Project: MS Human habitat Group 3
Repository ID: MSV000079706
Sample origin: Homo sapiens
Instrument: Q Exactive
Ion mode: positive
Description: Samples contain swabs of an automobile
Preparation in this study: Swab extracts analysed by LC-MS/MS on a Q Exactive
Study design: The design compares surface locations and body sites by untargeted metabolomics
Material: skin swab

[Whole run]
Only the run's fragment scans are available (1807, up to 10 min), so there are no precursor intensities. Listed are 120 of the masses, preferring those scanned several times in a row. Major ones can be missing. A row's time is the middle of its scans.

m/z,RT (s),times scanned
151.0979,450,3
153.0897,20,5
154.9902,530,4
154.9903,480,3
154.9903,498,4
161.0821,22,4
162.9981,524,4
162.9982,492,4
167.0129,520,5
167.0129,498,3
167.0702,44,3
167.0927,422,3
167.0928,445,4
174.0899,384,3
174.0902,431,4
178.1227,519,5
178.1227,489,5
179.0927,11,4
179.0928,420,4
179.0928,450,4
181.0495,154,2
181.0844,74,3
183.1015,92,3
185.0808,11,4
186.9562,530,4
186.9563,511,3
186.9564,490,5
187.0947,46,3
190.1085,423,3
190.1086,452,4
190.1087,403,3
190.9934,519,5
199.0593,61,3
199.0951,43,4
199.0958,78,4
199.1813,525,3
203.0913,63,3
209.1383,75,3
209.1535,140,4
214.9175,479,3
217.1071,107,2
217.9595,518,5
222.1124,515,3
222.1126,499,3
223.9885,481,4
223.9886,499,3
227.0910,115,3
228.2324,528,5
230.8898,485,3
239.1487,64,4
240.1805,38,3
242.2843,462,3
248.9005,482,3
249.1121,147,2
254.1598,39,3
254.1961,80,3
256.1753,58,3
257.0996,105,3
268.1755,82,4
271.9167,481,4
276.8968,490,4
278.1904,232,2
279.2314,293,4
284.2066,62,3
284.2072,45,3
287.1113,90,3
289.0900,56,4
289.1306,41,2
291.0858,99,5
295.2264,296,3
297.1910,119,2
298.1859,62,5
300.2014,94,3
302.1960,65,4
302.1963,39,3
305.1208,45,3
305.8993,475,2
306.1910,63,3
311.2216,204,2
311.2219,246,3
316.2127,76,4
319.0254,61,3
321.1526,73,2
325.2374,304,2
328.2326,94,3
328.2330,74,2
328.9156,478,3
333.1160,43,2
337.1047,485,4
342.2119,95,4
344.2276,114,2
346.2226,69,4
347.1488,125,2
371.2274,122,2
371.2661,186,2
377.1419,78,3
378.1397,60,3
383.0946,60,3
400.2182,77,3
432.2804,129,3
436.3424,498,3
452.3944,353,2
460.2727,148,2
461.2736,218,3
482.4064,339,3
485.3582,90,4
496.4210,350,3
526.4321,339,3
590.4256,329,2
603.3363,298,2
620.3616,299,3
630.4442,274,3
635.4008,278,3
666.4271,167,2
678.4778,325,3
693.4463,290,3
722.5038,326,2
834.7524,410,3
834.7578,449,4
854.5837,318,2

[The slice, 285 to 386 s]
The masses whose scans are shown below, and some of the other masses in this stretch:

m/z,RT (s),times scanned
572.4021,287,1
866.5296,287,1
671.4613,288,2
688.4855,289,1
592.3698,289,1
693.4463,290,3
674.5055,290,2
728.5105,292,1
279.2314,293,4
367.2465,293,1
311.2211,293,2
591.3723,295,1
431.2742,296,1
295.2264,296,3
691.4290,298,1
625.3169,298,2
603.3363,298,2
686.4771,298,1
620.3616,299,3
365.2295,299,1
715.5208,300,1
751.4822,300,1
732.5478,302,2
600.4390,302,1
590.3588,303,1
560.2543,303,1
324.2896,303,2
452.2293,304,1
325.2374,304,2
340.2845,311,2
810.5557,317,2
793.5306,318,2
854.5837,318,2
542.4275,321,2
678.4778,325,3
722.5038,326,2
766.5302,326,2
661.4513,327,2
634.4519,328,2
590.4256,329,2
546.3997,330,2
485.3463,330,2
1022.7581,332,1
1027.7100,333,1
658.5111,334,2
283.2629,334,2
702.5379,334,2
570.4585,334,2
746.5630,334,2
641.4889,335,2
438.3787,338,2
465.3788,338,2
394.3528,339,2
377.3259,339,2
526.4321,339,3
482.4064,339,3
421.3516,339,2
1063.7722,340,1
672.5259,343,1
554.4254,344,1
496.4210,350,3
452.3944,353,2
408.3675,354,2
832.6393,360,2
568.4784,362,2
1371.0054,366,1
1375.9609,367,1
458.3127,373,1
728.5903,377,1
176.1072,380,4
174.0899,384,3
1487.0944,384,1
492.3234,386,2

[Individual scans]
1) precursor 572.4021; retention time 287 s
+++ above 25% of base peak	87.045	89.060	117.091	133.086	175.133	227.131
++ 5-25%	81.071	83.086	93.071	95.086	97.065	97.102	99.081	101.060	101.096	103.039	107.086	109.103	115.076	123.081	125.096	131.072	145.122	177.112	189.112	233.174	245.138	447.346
Ion formula probably C27H58NO11+. This spectrum alone may not be enough to confirm it. Confidence 0.73.

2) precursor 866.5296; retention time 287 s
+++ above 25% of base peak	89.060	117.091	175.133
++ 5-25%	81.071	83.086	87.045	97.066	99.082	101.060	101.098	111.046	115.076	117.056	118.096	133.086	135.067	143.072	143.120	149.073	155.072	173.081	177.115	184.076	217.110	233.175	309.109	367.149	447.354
Fragments with one fitting formula: 117.091 C6H13O2+, 115.076 C6H11O2+, 101.060 C5H9O2+, 89.060 C4H9O2+, 87.045 C4H7O2+. Commonly read as 89.060 (polyethylene glycol unit), though other structures fit. No confident formula. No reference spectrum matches.

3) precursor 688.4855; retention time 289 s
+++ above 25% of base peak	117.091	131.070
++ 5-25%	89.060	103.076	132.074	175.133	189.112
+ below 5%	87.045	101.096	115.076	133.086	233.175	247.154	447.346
Peaks explained: 131.070 C6H11O3+, 117.091 C6H13O2+, 103.076 C5H11O2+. Likely formula C33H66O13 ([M+NH4]+, ion C33H70NO13+). Confidence 0.96.
Possible structures for C33H66O13 [M+NH4]+ (probability): CC(O)COC(C)COC(C)COC(C)COC(C)COC(C)COC(C)COC(C)COC(C)COC(C)COC(C)C(=O)O (in silico) 0.12; CC(O)COC(C)COC(C)COC(C)COC(C)COC(C)COC(C)COC(C)COC(C)COC(C)COCCC(=O)O 0.06; none of these 0.82

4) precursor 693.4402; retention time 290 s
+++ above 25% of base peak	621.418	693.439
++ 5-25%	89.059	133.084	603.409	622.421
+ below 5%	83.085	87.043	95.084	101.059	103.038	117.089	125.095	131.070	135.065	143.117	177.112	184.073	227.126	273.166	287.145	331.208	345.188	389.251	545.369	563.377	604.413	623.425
Likely formula C33H66O13 ([M+Na]+, ion C33H66NaO13+). This ion alone may not settle the call. Confidence 0.91.

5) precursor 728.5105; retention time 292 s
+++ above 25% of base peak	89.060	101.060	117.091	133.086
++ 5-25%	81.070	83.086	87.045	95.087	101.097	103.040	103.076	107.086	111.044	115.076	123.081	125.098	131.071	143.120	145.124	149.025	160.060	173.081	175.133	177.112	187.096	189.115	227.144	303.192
Fragments with one fitting formula: 117.091 C6H13O2+, 101.060 C5H9O2+, 89.060 C4H9O2+, 87.045 C4H7O2+, 83.086 C6H11+. Commonly read as 89.060 (polyethylene glycol unit), though other structures fit. No confident formula. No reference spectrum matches.

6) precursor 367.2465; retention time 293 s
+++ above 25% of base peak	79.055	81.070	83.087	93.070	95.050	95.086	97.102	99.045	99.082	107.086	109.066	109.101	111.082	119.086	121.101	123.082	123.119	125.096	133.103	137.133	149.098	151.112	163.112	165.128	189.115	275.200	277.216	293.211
Assigned product ions: 275.200 C18H27O2+, 109.101 C8H13+, 95.086 C7H11+, 81.070 C6H9+. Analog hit: FA 18:2;O3 | [M+H-H2O]+ | delta +56.0262 | +C3H4O. That gives C21H35O5+. The link is tentative.

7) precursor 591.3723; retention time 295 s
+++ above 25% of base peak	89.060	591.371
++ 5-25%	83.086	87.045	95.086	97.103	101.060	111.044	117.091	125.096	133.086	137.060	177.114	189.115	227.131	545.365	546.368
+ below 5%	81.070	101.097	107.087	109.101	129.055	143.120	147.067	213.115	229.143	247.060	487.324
Fragments with one fitting formula: 125.096 C8H13O+, 101.060 C5H9O2+, 89.060 C4H9O2+, 87.045 C4H7O2+, 83.086 C6H11+. Commonly read as 89.060 (polyethylene glycol unit), though other structures fit. No confident formula. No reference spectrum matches.

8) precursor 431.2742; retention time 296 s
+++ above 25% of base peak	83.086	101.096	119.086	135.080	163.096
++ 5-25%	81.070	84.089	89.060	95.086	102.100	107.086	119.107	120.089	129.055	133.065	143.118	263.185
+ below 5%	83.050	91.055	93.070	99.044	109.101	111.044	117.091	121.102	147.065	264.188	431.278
Fragments with one fitting formula: 135.080 C9H11O+, 119.086 C9H11+, 107.086 C8H11+, 101.096 C6H13O+, 83.086 C6H11+. Ranked ion formulas (unconfirmed): C21H39N2O7+, score 0.11. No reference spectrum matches.

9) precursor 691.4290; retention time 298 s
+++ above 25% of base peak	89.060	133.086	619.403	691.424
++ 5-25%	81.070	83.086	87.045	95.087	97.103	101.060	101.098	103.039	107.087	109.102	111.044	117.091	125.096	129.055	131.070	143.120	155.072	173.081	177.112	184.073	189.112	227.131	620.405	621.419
Fragments with one fitting formula: 125.096 C8H13O+, 101.060 C5H9O2+, 89.060 C4H9O2+, 87.045 C4H7O2+, 83.086 C6H11+. Commonly read as 89.060 (polyethylene glycol unit), though other structures fit. No confident formula. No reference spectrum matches.

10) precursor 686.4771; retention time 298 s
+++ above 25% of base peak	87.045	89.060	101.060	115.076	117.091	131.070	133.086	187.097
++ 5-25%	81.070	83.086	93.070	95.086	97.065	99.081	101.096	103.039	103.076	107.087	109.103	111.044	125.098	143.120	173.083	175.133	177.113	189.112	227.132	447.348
Fragments with one fitting formula: 131.070 C6H11O3+, 117.091 C6H13O2+, 115.076 C6H11O2+, 101.060 C5H9O2+, 89.060 C4H9O2+. Commonly read as 89.060 (polyethylene glycol unit), though other structures fit. Ranked ion formulas (unconfirmed): C37H69NO8P+, score 0.44. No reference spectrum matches.

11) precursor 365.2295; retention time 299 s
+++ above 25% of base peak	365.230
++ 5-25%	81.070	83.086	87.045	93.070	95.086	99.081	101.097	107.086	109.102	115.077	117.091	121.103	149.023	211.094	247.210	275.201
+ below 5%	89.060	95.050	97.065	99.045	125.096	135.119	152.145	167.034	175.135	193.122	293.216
Likely formula C19H34O5 ([M+Na]+, ion C19H34NaO5+). This ion alone may not settle the call. Confidence 0.74.

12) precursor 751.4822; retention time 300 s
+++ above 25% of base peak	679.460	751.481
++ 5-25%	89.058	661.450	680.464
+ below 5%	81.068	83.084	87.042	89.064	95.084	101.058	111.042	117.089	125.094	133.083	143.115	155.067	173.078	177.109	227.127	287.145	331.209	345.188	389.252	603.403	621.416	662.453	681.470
Ion formula probably C36H72NaO14+. This ion alone may not settle the call. Confidence 0.81.

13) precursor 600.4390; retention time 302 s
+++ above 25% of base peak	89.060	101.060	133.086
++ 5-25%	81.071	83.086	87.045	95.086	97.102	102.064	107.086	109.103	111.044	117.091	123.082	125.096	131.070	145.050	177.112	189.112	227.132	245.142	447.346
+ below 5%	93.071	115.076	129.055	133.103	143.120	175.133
Fragments with one fitting formula: 125.096 C8H13O+, 117.091 C6H13O2+, 101.060 C5H9O2+, 89.060 C4H9O2+, 83.086 C6H11+. Commonly read as 89.060 (polyethylene glycol unit), though other structures fit. No confident formula. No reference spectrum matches.

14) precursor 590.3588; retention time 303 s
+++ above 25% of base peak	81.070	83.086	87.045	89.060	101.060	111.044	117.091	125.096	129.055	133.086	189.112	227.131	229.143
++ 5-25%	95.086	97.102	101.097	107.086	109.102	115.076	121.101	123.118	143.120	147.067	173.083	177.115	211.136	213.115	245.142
Fragments with one fitting formula: 125.096 C8H13O+, 111.044 C6H7O2+, 101.060 C5H9O2+, 89.060 C4H9O2+, 83.086 C6H11+. Commonly read as 89.060 (polyethylene glycol unit), though other structures fit. No confident formula. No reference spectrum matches.

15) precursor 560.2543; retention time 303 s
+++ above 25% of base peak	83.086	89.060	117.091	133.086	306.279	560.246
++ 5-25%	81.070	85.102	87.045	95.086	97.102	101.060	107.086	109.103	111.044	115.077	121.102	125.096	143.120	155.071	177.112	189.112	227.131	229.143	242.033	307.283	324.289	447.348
Ranked ion formulas (unconfirmed): C22H42NO15+, score 0.67. Under C22H42NO15+: assigned ions: 117.091 C6H13O2+, 95.086 C7H11+, 89.060 C4H9O2+, 83.086 C6H11+. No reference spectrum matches.

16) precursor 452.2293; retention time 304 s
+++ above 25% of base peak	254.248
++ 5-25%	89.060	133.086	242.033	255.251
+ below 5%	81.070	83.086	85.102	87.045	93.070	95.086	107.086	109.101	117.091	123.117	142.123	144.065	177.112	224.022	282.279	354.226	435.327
Assigned product ions: 254.248 C16H32NO+, 242.033 C6H12NO7S+, 117.091 C6H13O2+, 89.060 C4H9O2+. Ion formula probably C20H38NO8S+. Confidence 0.57.
Possible structures for C20H37NO8S [M+H]+ (probability): 4-oxo-2-sulfo-4-[2-(tetradecanoylamino)ethoxy]butanoic acid, CCCCCCCCCCCCCC(O)=NCCOC(=O)CC(C(=O)O)S(=O)(=O)O 0.19; none of these 0.81

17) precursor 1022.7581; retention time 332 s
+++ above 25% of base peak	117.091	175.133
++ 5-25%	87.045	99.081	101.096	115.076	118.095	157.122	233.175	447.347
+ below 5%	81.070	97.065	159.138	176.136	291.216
Fragment formulas: 233.175 C12H25O4+, 175.133 C9H19O3+, 117.091 C6H13O2+, 115.076 C6H11O2+, 99.081 C6H11O+, 87.045 C4H7O2+. [M+NH4]+ of C51H104O18; best candidate, uncertain: CC(O)COC(C)COC(C)COC(C)COC(C)COC(C)COC(C)COC(C)COC(C)COC(C)COC(C)COC(C)COC(C)COC(C)COC(C)COC(C)COC(C)CO. Confidence 0.60.
Possible structures for C51H104O18 [M+NH4]+ (probability): CC(O)COC(C)COC(C)COC(C)COC(C)COC(C)COC(C)COC(C)COC(C)COC(C)COC(C)COC(C)COC(C)COC(C)COC(C)COC(C)COC(C)CO 0.60; none of these 0.40

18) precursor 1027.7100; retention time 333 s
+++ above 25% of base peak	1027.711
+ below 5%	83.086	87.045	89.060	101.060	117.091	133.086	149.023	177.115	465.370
Appears at about the same time as scan 17, and the two masses fit one molecule, C51H104O18, as [M+NH4]+ there and [M+Na]+ here. [M+Na]+ of C51H104O18; best candidate, uncertain: CC(O)COC(C)COC(C)COC(C)COC(C)COC(C)COC(C)COC(C)COC(C)COC(C)COC(C)COC(C)COC(C)COC(C)COC(C)COC(C)COC(C)CO. This ion alone may not settle the call. Confidence 0.55.

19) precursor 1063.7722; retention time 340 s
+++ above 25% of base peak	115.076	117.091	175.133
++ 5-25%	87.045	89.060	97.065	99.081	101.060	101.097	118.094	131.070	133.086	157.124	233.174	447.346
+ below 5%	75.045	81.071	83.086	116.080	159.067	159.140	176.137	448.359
Peaks explained: 175.133 C9H19O3+, 117.091 C6H13O2+, 115.076 C6H11O2+. [M+H]+ of C54H110O19; best candidate, uncertain: CC(O)COC(C)COC(C)COC(C)COC(C)COC(C)COC(C)COC(C)COC(C)COC(C)COC(C)COC(C)COC(C)COC(C)COC(C)COC(C)COC(C)COC(C)CO. Confidence 0.52. Likely class: Organooxygen compounds.
Possible structures for C54H110O19 [M+H]+ (probability): CC(O)COC(C)COC(C)COC(C)COC(C)COC(C)COC(C)COC(C)COC(C)COC(C)COC(C)COC(C)COC(C)COC(C)COC(C)COC(C)COC(C)COC(C)CO 0.52; none of these 0.48

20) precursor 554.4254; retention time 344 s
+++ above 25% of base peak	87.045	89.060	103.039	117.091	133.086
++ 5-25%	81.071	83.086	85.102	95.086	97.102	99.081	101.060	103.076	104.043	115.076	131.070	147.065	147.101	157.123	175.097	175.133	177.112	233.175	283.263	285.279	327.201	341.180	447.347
Peaks explained: 117.091 C6H13O2+, 103.076 C5H11O2+, 103.039 C4H7O3+, 89.060 C4H9O2+, 87.045 C4H7O2+, 85.102 C6H13+. Likely formula C28H56O9 ([M+NH4]+, ion C28H60NO9+). Confidence 0.78.
Possible structures for C28H56O9 [M+NH4]+ (probability): CCCCCCCCCCCCCCOCCOCCOCCOCCOCCOCCOCC(=O)O 0.36; CCCCCCCCCCCCC(C)OCCOCCOCCOCCOCCOCCOCC(=O)O 0.10; none of these 0.54

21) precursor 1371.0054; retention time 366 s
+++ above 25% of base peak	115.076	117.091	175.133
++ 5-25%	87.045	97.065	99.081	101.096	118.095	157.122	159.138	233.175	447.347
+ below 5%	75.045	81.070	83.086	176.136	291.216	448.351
Assigned product ions: 233.175 C12H25O4+, 175.133 C9H19O3+, 117.091 C6H13O2+, 115.076 C6H11O2+, 99.081 C6H11O+, 87.045 C4H7O2+. [M+NH4]+ of C69H140O24, probably CC(O)COC(C)COC(C)COC(C)COC(C)COC(C)COC(C)COC(C)COC(C)COC(C)COC(C)COC(C)COC(C)COC(C)COC(C)COC(C)COC(C)COC(C)COC(C)COC(C)COC(C)COC(C)COC(C)CO. Confidence 0.72.
Possible structures for C69H140O24 [M+NH4]+ (probability): CC(O)COC(C)COC(C)COC(C)COC(C)COC(C)COC(C)COC(C)COC(C)COC(C)COC(C)COC(C)COC(C)COC(C)COC(C)COC(C)COC(C)COC(C)COC(C)COC(C)COC(C)COC(C)COC(C)CO 0.72; none of these 0.28

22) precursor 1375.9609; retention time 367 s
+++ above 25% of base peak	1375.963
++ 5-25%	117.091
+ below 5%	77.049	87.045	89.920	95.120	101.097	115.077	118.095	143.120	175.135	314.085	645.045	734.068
Elutes with scan 21, and together they fit one molecule, C69H140O24, as [M+NH4]+ there and [M+Na]+ here. [M+Na]+ of C69H140O24; best candidate, uncertain: CC(O)COC(C)COC(C)COC(C)COC(C)COC(C)COC(C)COC(C)COC(C)COC(C)COC(C)COC(C)COC(C)COC(C)COC(C)COC(C)COC(C)COC(C)COC(C)COC(C)COC(C)COC(C)COC(C)CO. This ion alone may not settle the call. Confidence 0.67.

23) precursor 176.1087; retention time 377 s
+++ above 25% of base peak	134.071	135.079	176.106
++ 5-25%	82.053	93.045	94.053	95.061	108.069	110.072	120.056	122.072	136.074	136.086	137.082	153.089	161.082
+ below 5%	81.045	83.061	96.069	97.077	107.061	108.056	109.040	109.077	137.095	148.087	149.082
No confident formula. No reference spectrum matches.

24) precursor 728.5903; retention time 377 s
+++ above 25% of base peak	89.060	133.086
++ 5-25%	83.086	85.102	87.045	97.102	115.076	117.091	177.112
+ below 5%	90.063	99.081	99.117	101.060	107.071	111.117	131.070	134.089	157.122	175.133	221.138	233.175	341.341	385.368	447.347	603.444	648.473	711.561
Fragment formulas: 117.091 C6H13O2+, 87.045 C4H7O2+, 85.102 C6H13+. Tentatively CCCCCCCCCCCCCCCCCCOCCOCCOCCOCCOCCOCCOCCOCCOCCOCCO or a related isomer (C38H78O11, [M+NH4]+). Confidence 0.52. Likely class: Organooxygen compounds.

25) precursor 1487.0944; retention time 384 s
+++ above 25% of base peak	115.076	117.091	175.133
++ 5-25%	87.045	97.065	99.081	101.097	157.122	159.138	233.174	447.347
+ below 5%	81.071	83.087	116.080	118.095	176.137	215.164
Fragment formulas: 175.133 C9H19O3+, 117.091 C6H13O2+. Likely formula C75H152O26 ([M+NH4]+, ion C75H156NO26+). Confidence 0.80.
Possible structures for C75H152O26 [M+NH4]+ (probability): CC(O)COC(C)COC(C)COC(C)COC(C)COC(C)COC(C)COC(C)COC(C)COC(C)COC(C)COC(C)COC(C)COC(C)COC(C)COC(C)COC(C)COC(C)COC(C)COC(C)COC(C)COC(C)COC(C)COC(C)COC(C)CO 0.49; none of these 0.51

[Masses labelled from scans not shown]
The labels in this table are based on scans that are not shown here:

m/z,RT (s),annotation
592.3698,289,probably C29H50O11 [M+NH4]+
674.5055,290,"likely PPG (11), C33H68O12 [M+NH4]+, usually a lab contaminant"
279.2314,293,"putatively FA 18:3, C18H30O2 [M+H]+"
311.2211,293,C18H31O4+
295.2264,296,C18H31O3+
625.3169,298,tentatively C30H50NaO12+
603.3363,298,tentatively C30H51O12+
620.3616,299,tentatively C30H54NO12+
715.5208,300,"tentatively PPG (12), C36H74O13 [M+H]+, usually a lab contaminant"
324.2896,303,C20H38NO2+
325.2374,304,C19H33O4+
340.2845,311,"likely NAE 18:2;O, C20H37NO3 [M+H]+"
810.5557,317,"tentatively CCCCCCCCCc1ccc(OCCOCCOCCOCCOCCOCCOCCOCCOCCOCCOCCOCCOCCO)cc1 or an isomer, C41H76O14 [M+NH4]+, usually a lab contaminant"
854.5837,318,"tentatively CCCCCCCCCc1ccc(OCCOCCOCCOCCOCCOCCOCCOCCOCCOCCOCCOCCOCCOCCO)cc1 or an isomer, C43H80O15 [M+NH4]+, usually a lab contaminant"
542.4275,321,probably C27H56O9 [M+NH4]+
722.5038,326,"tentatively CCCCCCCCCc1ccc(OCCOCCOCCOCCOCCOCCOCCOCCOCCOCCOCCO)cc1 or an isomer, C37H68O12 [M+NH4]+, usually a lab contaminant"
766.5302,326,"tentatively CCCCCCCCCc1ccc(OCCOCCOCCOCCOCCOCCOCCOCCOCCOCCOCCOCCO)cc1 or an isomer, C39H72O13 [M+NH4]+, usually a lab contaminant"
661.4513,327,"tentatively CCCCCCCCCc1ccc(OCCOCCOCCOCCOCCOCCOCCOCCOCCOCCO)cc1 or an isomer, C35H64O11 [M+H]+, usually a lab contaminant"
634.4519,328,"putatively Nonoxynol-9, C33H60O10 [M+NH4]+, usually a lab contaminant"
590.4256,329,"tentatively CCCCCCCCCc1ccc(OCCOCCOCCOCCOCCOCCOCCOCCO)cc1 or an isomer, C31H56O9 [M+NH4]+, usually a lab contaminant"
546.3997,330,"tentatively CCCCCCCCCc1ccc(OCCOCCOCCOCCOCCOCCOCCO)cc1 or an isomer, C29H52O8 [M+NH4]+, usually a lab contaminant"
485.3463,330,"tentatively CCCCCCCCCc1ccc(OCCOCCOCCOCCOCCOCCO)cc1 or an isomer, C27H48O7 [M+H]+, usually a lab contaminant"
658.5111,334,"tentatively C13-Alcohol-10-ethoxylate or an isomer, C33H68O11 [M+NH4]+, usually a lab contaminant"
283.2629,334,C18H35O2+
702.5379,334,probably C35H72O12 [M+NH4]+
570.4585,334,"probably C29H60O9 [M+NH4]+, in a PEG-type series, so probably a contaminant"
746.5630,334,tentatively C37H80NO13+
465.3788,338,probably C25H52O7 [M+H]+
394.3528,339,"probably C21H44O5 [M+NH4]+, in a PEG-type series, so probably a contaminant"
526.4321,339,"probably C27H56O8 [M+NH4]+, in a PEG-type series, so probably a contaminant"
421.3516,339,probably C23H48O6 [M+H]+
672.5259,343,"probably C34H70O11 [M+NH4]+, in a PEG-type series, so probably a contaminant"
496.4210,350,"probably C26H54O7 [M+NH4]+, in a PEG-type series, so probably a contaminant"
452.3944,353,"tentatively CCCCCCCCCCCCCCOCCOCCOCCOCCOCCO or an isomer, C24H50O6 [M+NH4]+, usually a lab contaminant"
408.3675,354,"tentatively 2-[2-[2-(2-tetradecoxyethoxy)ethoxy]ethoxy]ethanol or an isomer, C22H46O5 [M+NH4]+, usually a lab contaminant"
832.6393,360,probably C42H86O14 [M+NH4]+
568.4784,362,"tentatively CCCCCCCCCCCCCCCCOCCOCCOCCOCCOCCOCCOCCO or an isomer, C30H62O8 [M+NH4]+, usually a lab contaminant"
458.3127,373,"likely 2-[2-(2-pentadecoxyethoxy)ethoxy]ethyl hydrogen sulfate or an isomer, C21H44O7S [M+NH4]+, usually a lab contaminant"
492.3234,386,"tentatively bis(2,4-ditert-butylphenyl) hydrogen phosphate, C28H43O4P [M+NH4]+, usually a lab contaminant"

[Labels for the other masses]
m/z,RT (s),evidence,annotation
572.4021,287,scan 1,tentatively C27H58NO11+
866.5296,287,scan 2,not assigned
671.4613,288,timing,probably [M+H]+ of the molecule that gives 688.4855 (C33H66O13)
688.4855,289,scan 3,probably C33H66O13 [M+NH4]+
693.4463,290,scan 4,probably C33H66O13 [M+Na]+
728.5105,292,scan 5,not assigned
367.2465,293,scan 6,C21H35O5+
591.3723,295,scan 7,not assigned
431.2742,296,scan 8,not assigned
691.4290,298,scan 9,not assigned
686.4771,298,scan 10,not assigned
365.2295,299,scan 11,probably C19H34O5 [M+Na]+
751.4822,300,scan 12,tentatively C36H72NaO14+
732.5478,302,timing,"probably [M+NH4]+ of the molecule that gives 715.5208 (tentatively PPG (12)), usually a lab contaminant"
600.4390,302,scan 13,not assigned
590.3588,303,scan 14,not assigned
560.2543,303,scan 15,not assigned
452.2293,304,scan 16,tentatively C20H38NO8S+
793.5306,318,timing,"probably [M+H]+ of the molecule that gives 810.5557 (C41H76O14), usually a lab contaminant"
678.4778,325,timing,"probably [M+NH4]+ of the molecule that gives 661.4513 (C35H64O11), usually a lab contaminant"
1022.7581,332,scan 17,"tentatively CC(O)COC(C)COC(C)COC(C)COC(C)COC(C)COC(C)COC(C)COC(C)COC(C)COC(C)COC(C)COC(C)COC(C)COC(C)COC(C)COC(C)CO, C51H104O18 [M+NH4]+, usually a lab contaminant"
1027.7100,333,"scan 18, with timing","probably [M+Na]+ of the molecule that gives 1022.7581 (C51H104O18), usually a lab contaminant"
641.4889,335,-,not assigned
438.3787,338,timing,probably [M+NH4]+ of the molecule that gives 421.3516 (C23H48O6)
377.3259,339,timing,"probably [M+H]+ of the molecule that gives 394.3528 (C21H44O5), in a PEG-type series, so probably a contaminant"
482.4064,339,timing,probably [M+NH4]+ of the molecule that gives 465.3788 (C25H52O7)
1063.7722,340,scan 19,"tentatively CC(O)COC(C)COC(C)COC(C)COC(C)COC(C)COC(C)COC(C)COC(C)COC(C)COC(C)COC(C)COC(C)COC(C)COC(C)COC(C)COC(C)COC(C)CO, C54H110O19 [M+H]+, usually a lab contaminant"
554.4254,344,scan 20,probably C28H56O9 [M+NH4]+
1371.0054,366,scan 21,"likely CC(O)COC(C)COC(C)COC(C)COC(C)COC(C)COC(C)COC(C)COC(C)COC(C)COC(C)COC(C)COC(C)COC(C)COC(C)COC(C)COC(C)COC(C)COC(C)COC(C)COC(C)COC(C)COC(C)CO, C69H140O24 [M+NH4]+, usually a lab contaminant"
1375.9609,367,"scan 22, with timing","probably [M+Na]+ of the molecule that gives 1371.0054 (C69H140O24), usually a lab contaminant"
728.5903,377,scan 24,"tentatively CCCCCCCCCCCCCCCCCCOCCOCCOCCOCCOCCOCCOCCOCCOCCOCCO or an isomer, C38H78O11 [M+NH4]+, usually a lab contaminant"
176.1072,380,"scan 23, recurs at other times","not assigned (perhaps background, or a peak's tail)"
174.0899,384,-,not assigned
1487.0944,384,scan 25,probably C75H152O26 [M+NH4]+

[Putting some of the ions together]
- At 289 s, 2 masses probably come from one molecule, C33H66O13: 688.4855 [M+NH4]+ and 671.4613 [M+H]+.
- At 300 s, 2 masses probably come from one molecule, tentatively PPG (12) (C36H74O13), usually a lab contaminant: 715.5208 [M+H]+ and 732.5478 [M+NH4]+.
- At 317 s, 2 masses probably come from one molecule, tentatively CCCCCCCCCc1ccc(OCCOCCOCCOCCOCCOCCOCCOCCOCCOCCOCCOCCOCCO)cc1 or an isomer (C41H76O14), usually a lab contaminant: 810.5557 [M+NH4]+ and 793.5306 [M+H]+.
- At 327 s, 2 masses probably come from one molecule, tentatively CCCCCCCCCc1ccc(OCCOCCOCCOCCOCCOCCOCCOCCOCCOCCO)cc1 or an isomer (C35H64O11), usually a lab contaminant: 661.4513 [M+H]+ and 678.4778 [M+NH4]+.
- At 332 s, 2 masses probably come from one molecule, tentatively CC(O)COC(C)COC(C)COC(C)COC(C)COC(C)COC(C)COC(C)COC(C)COC(C)COC(C)COC(C)COC(C)COC(C)COC(C)COC(C)COC(C)CO (C51H104O18), usually a lab contaminant: 1022.7581 [M+NH4]+ and 1027.7100 [M+Na]+.
- At 338 s, 2 masses probably come from one molecule, C25H52O7: 465.3788 [M+H]+ and 482.4064 [M+NH4]+.
- At 339 s, 2 masses probably come from one molecule, C21H44O5, in a PEG-type series, so probably a contaminant: 394.3528 [M+NH4]+ and 377.3259 [M+H]+.
- At 339 s, 2 masses probably come from one molecule, C23H48O6: 421.3516 [M+H]+ and 438.3787 [M+NH4]+.
- At 366 s, 2 masses probably come from one molecule, likely CC(O)COC(C)COC(C)COC(C)COC(C)COC(C)COC(C)COC(C)COC(C)COC(C)COC(C)COC(C)COC(C)COC(C)COC(C)COC(C)COC(C)COC(C)COC(C)COC(C)COC(C)COC(C)COC(C)CO (C69H140O24), usually a lab contaminant: 1371.0054 [M+NH4]+ and 1375.9609 [M+Na]+.